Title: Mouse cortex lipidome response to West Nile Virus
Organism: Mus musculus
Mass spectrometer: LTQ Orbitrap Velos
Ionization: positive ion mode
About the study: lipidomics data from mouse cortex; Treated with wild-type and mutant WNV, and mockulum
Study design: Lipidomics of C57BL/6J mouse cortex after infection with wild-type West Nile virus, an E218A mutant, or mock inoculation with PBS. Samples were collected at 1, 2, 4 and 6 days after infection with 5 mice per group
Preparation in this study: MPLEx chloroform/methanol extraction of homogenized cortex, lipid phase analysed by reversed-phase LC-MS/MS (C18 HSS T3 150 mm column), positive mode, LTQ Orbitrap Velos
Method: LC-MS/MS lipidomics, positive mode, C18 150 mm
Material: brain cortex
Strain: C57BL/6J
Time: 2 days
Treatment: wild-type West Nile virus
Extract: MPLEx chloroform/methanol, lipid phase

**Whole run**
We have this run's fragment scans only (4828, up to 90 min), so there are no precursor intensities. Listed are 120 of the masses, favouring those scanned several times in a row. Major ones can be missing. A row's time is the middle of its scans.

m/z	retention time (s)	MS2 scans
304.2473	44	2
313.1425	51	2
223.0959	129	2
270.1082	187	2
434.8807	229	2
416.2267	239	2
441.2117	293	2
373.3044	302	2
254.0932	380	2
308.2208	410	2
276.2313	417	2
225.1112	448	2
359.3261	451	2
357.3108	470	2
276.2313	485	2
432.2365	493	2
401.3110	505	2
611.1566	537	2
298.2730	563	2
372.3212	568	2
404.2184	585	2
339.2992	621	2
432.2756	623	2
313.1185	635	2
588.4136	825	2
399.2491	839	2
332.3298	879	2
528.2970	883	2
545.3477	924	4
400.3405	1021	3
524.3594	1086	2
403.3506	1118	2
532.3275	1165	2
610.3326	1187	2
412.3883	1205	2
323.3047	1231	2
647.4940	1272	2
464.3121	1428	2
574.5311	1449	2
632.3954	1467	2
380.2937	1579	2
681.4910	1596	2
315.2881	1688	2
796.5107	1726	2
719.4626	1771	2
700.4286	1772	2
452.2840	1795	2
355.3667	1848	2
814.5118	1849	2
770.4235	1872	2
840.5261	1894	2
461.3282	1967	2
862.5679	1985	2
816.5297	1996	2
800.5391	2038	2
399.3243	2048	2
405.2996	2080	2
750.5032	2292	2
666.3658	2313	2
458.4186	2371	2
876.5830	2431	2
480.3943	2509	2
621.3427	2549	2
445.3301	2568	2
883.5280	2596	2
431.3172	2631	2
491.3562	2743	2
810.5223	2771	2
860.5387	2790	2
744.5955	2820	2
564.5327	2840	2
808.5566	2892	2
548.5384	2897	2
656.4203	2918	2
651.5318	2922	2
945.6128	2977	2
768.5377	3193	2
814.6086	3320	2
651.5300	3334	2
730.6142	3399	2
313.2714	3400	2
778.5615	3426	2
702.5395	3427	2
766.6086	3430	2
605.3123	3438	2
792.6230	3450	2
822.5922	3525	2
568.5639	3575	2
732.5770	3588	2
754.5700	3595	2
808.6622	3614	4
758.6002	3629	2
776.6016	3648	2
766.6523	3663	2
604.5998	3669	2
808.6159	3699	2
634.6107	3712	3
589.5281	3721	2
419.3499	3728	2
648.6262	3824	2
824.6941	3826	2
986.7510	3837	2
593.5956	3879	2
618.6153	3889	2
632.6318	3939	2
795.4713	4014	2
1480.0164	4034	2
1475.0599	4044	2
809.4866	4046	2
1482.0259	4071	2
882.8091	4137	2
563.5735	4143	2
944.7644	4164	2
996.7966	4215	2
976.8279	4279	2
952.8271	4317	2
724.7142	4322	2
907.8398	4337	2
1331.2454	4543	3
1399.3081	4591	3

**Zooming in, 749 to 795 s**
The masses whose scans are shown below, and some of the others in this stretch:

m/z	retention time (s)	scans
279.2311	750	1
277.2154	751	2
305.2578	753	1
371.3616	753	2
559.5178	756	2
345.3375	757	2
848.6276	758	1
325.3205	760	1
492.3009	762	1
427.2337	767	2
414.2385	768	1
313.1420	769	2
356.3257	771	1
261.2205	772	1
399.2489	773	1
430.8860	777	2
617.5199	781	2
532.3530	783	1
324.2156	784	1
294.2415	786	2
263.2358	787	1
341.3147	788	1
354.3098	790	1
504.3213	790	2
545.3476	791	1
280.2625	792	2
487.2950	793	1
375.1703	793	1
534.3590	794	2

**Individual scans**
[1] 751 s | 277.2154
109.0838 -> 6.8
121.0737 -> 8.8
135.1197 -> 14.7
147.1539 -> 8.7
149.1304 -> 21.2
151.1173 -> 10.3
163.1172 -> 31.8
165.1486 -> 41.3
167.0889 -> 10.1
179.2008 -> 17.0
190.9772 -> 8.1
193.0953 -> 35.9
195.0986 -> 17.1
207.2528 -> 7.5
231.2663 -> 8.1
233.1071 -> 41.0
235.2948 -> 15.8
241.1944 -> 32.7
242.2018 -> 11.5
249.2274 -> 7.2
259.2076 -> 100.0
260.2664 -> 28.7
Ion formula probably C18H29O2+. Much of the strong signal is not assigned to this ion.

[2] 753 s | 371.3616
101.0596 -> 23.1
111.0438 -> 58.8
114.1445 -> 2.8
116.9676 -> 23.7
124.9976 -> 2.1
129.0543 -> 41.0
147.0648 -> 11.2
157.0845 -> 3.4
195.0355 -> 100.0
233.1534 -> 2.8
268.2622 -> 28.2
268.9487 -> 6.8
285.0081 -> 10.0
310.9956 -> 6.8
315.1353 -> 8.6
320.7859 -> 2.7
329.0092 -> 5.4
Ion formula probably C22H47N2O2+. Much of the strong signal is not assigned to this ion.

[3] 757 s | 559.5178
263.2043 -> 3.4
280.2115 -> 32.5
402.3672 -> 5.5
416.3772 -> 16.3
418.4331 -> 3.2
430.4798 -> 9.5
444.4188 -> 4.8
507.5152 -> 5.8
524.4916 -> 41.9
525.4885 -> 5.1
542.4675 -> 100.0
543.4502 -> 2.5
Ion formula probably C36H67N2O2+. A better scan would help confirm this. Much of the strong signal is not assigned to this ion.

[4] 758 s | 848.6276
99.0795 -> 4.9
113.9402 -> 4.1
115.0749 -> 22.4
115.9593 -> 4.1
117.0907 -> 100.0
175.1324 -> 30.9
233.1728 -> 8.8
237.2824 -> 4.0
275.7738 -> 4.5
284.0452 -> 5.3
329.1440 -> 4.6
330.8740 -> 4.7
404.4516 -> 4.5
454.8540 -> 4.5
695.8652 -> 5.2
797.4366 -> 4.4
[M+NH4]+ of C42H86O15, probably CC(O)COC(C)COC(C)COC(C)COC(C)COC(C)COC(C)COC(C)COC(C)COC(C)COC(C)COC(C)COC(C)COC(C)CO.
Peak formulas, by exact mass:
  m/z 99.0795 C6H11O+
  m/z 115.0749 C6H11O2+
  m/z 117.0907 C6H13O2+
  m/z 175.1324 C9H19O3+
  m/z 329.1440 C12H25O10+
Possible structures for C42H86O15 [M+NH4]+ (probability):
  0.76 CC(O)COC(C)COC(C)COC(C)COC(C)COC(C)COC(C)COC(C)COC(C)COC(C)COC(C)COC(C)COC(C)COC(C)CO
  0.24 other

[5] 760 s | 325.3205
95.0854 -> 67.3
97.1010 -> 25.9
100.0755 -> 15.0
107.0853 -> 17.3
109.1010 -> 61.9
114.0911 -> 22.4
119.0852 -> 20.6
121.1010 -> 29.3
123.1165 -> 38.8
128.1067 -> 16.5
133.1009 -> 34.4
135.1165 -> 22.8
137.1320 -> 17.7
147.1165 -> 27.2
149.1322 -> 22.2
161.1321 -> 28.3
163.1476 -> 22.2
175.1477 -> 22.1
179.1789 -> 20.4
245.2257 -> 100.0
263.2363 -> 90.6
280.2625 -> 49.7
Losses from the precursor: C2H7N to 280.2625. Fragments with one fitting formula: 137.1320 C10H17+, 128.1067 C7H14NO+, 123.1165 C9H15+, 121.1010 C9H13+, 119.0852 C9H11+, 114.0911 C6H12NO+, 109.1010 C8H13+, 107.0853 C8H11+, 100.0755 C5H10NO+, 97.1010 C7H13+, 95.0854 C7H11+. Candidate ion formulas, none certain: C20H41N2O+, score 0.20.

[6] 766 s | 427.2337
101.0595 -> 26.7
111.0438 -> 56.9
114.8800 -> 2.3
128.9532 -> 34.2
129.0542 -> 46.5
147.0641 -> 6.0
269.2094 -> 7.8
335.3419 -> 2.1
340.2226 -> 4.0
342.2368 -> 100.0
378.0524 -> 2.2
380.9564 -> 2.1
Fragments with one fitting formula: 129.0542 C6H9O3+, 111.0438 C6H7O2+, 101.0595 C5H9O2+.

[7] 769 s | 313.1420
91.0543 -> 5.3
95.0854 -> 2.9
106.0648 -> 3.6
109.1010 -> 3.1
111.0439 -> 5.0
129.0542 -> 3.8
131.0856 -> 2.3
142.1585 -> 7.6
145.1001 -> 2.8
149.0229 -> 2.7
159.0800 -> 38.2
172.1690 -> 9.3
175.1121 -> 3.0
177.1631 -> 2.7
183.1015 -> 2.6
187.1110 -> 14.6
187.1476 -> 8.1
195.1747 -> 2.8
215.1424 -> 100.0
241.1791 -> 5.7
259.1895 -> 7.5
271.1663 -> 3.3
Ion formula probably C19H21O4+.
Peak formulas, by exact mass:
  m/z 91.0543 C7H7+
  m/z 111.0439 C6H7O2+
  m/z 159.0800 C11H11O+ (C8H10O3 lost)
  m/z 187.1110 C13H15O+ (C6H6O3 lost)
  m/z 215.1424 C15H19O+ (C4H2O3 lost)

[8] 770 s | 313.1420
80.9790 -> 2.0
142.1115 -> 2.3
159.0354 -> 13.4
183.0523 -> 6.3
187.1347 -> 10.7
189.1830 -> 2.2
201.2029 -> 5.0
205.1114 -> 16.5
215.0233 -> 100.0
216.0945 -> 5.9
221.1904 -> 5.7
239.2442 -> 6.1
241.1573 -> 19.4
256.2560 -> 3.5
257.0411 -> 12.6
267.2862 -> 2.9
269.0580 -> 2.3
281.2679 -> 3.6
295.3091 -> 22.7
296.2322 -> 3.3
Ion formula probably C19H21O4+. A better scan would help confirm this.

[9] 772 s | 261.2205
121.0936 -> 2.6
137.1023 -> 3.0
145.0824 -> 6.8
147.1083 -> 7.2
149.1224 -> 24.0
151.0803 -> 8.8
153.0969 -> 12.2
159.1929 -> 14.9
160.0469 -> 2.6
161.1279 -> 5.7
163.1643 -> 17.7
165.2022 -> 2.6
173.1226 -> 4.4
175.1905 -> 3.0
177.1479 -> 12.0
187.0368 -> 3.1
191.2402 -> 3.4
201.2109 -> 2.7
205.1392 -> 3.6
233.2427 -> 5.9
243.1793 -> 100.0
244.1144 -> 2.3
The ion is C18H29O+. A better scan would help confirm this. Much of the strong signal is not assigned to this ion.

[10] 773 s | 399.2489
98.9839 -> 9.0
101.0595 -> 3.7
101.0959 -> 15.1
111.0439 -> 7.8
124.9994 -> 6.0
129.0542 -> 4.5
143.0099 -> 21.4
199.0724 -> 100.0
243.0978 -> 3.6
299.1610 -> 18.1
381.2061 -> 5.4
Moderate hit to Tri(butoxyethyl)phosphate, CCCCOCCOP(=O)(OCCOCCCC)OCCOCCCC; C18H39O7P as [M+H]+. The formula is firmer than the structure.
Peak formulas, by exact mass:
  m/z 124.9994 C2H6O4P+
  m/z 143.0099 C2H8O5P+
  m/z 199.0724 C6H16O5P+
  m/z 243.0978 C8H20O6P+ (C10H20O lost)
  m/z 299.1610 C12H28O6P+ (C6H12O lost)

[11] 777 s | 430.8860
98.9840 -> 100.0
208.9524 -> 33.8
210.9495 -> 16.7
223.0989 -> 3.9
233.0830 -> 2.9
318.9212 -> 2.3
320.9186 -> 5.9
Likely inorganic or metal-containing ion.

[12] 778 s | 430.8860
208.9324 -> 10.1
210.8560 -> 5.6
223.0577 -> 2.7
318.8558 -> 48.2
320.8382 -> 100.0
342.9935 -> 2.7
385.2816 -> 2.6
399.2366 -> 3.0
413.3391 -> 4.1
Likely inorganic or metal-containing ion.

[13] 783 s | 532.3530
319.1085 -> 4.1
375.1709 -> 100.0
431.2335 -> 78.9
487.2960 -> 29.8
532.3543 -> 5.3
Losses from the precursor: C2H7N to 487.2960. Candidate ion formulas, none certain: C31H51NO4P+, score 0.32.

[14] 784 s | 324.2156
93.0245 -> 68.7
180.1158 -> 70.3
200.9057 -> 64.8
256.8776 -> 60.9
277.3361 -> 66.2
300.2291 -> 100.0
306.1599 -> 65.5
Ion formula probably C18H30NO4+. A better scan would help confirm this.

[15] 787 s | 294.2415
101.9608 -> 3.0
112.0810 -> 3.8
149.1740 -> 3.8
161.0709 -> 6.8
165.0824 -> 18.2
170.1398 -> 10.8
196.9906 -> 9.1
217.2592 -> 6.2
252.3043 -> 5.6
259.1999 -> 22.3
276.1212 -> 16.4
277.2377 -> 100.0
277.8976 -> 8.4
The ion is C18H32NO2+. A better scan would help confirm this.

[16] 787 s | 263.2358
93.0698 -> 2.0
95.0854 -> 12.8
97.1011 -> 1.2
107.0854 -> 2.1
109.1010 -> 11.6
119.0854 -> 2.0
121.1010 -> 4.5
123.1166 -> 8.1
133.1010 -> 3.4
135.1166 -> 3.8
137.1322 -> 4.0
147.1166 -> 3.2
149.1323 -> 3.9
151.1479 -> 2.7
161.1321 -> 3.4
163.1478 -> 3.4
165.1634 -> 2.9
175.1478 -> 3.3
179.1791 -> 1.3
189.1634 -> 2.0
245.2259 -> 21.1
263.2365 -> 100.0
The ion is C18H31O+.
Peak formulas, by exact mass:
  m/z 93.0698 C7H9+ (C11H22O lost)
  m/z 95.0854 C7H11+ (C11H20O lost)
  m/z 97.1011 C7H13+ (C11H18O lost)
  m/z 107.0854 C8H11+ (C10H20O lost)
  m/z 109.1010 C8H13+ (C10H18O lost)
  m/z 119.0854 C9H11+ (C9H20O lost)
  m/z 121.1010 C9H13+ (C9H18O lost)
  m/z 123.1166 C9H15+ (C9H16O lost)
  m/z 133.1010 C10H13+ (C8H18O lost)
  m/z 135.1166 C10H15+ (C8H16O lost)
  m/z 137.1322 C10H17+ (C8H14O lost)
  m/z 147.1166 C11H15+ (C7H16O lost)
  m/z 149.1323 C11H17+ (C7H14O lost)
  m/z 151.1479 C11H19+ (C7H12O lost)
  m/z 161.1321 C12H17+ (C6H14O lost)
  m/z 163.1478 C12H19+ (C6H12O lost)
  m/z 165.1634 C12H21+ (C6H10O lost)
  m/z 175.1478 C13H19+ (C5H12O lost)
  m/z 179.1791 C13H23+ (C5H8O lost)
  m/z 189.1634 C14H21+ (C4H10O lost)
  m/z 245.2259 C18H29+ (H2O lost)
  m/z 263.2365 C18H31O+ precursor

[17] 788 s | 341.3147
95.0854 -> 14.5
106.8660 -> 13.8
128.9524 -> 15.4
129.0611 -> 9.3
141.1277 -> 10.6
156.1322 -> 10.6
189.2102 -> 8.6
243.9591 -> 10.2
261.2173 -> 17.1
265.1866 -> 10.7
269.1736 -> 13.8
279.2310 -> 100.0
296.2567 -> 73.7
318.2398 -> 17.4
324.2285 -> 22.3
Ion formula probably C20H41N2O2+. A better scan would help confirm this.

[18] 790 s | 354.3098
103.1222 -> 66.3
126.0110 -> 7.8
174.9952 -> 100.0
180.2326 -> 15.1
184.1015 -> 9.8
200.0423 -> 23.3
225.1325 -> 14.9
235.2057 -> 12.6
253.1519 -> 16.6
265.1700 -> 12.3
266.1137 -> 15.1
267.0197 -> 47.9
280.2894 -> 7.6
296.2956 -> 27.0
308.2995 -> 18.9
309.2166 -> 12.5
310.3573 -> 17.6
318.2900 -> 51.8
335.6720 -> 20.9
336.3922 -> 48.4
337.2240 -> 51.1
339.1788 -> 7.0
Losses from the precursor: 2 H2O to 318.2900. Fragments with one fitting formula: 103.1222 C5H15N2+.

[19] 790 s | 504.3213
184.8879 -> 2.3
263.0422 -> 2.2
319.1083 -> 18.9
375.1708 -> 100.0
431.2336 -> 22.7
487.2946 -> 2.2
Ion C29H47NO4P+, likely [M+NH4]+ of C29H43O4P; structure open.
Peak formulas, by exact mass:
  m/z 319.1083 C17H20O4P+ (C12H27N lost)
  m/z 375.1708 C21H28O4P+ (C8H19N lost)
  m/z 431.2336 C25H36O4P+ (C4H11N lost)
Possible structures for C29H43O4P [M+NH4]+ (probability):
  0.49 CC(C)(C)c1cc2c(c(C(C)(C)C)c1)OP(=O)(O)Oc1c(cc(C(C)(C)C)cc1C(C)(C)C)C2
  0.51 other

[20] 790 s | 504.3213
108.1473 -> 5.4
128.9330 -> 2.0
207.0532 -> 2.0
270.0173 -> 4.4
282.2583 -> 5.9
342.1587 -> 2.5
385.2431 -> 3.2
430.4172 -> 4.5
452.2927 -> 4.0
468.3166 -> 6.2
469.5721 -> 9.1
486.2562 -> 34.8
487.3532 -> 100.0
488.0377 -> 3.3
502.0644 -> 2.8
Ion formula probably C29H47NO4P+. A better scan would help confirm this. Much of the strong signal is not assigned to this ion.

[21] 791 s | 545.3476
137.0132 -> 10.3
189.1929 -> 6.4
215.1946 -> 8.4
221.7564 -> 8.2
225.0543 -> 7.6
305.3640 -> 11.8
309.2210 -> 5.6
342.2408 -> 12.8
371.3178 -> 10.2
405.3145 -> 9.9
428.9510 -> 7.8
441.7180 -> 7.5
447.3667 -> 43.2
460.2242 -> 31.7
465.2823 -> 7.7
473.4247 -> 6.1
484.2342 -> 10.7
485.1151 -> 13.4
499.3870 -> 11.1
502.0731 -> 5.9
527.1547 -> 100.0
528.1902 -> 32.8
Ion formula probably C31H50N2O4P+. This ion alone may not settle the call.

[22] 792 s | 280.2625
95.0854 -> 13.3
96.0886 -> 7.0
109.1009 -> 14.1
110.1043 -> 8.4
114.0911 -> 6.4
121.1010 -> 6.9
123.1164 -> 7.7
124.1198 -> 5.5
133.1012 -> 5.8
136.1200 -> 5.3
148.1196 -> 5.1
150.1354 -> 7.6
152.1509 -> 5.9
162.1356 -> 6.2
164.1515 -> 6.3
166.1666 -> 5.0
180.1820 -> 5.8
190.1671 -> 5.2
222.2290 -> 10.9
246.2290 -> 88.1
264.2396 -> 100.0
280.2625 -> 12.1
The ion is C18H34NO+. A better scan would help confirm this. Much of the strong signal is not assigned to this ion.

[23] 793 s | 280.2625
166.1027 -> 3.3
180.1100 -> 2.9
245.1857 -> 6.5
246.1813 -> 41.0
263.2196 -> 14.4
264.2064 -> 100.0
The ion is C18H34NO+. A better scan would help confirm this. Much of the strong signal is not assigned to this ion.

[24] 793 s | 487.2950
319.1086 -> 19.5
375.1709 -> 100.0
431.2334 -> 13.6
Appears at about the same time as scan 19, and together they fit one molecule, C29H43O4P, as [M+NH4]+ there and [M+H]+ here. [M+H]+ of C29H43O4P; best candidate, uncertain: CC(C)(C)c1cc2c(c(C(C)(C)C)c1)OP(=O)(O)Oc1c(cc(C(C)(C)C)cc1C(C)(C)C)C2. Class: Organic phosphoric acids and derivatives.
Peak formulas, by exact mass:
  m/z 319.1086 C17H20O4P+ (C12H24 lost)
  m/z 375.1709 C21H28O4P+ (C8H16 lost)
  m/z 431.2334 C25H36O4P+ (C4H8 lost)
Possible structures for C29H43O4P [M+H]+ (probability):
  0.54 CC(C)(C)c1cc2c(c(C(C)(C)C)c1)OP(=O)(O)Oc1c(cc(C(C)(C)C)cc1C(C)(C)C)C2
  0.04 CC(C)(C)c1ccc2c(C(C)(C)C)c1Cc1c(C(C)(C)C)ccc(c1C(C)(C)C)OP(=O)(O)O2
  0.04 COP1(=O)Oc2c(cc(C(C)(C)C)cc2C(C)(C)C)-c2cc(C(C)(C)C)cc(C(C)(C)C)c2O1
  0.04 CC(C)(C)c1cc2c(c(C(C)(C)C)c1)Cc1c(cc(C(C)(C)C)cc1C(C)(C)C)OP(=O)(O)O2
  0.34 other

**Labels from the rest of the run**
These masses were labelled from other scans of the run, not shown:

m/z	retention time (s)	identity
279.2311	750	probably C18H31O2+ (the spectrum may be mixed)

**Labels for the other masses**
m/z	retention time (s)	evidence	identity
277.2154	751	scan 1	tentatively C18H29O2+ (the spectrum may be mixed)
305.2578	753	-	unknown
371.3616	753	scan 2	tentatively C22H47N2O2+ (the spectrum may be mixed)
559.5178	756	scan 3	tentatively C36H67N2O2+ (the spectrum may be mixed)
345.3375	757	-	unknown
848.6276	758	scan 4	likely CC(O)COC(C)COC(C)COC(C)COC(C)COC(C)COC(C)COC(C)COC(C)COC(C)COC(C)COC(C)COC(C)COC(C)CO, C42H86O15 [M+NH4]+, usually a lab contaminant
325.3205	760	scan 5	unknown
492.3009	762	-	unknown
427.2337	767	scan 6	unknown
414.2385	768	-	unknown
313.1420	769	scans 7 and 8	tentatively C19H21O4+
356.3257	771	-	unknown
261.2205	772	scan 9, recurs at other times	probably C18H29O+ (the spectrum may be mixed) (perhaps background, or a peak's tail)
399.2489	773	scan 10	tentatively Tri(butoxyethyl)phosphate or an isomer, C18H39O7P [M+H]+, usually a lab contaminant
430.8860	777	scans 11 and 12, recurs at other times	probably an inorganic or metal-containing ion (perhaps background, or a peak's tail)
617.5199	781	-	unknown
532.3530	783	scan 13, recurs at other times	unknown (perhaps background, or a peak's tail)
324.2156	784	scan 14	tentatively C18H30NO4+
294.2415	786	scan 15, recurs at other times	probably C18H32NO2+ (perhaps background, or a peak's tail)
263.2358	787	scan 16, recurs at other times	C18H31O+ (perhaps background, or a peak's tail)
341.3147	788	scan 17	tentatively C20H41N2O2+
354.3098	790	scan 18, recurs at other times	unknown (perhaps background, or a peak's tail)
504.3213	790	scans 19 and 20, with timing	probably [M+NH4]+ of the molecule that gives 487.2950 (C29H43O4P), usually a lab contaminant
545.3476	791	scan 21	tentatively C31H50N2O4P+
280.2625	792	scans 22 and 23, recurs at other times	probably C18H34NO+ (the spectrum may be mixed) (perhaps background, or a peak's tail)
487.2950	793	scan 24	tentatively CC(C)(C)c1cc2c(c(C(C)(C)C)c1)OP(=O)(O)Oc1c(cc(C(C)(C)C)cc1C(C)(C)C)C2, C29H43O4P [M+H]+, usually a lab contaminant
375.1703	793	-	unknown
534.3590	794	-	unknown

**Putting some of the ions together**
- At 793 s, 2 masses probably come from one molecule, tentatively CC(C)(C)c1cc2c(c(C(C)(C)C)c1)OP(=O)(O)Oc1c(cc(C(C)(C)C)cc1C(C)(C)C)C2 (C29H43O4P), usually a lab contaminant: 487.2950 [M+H]+ and 504.3213 [M+NH4]+.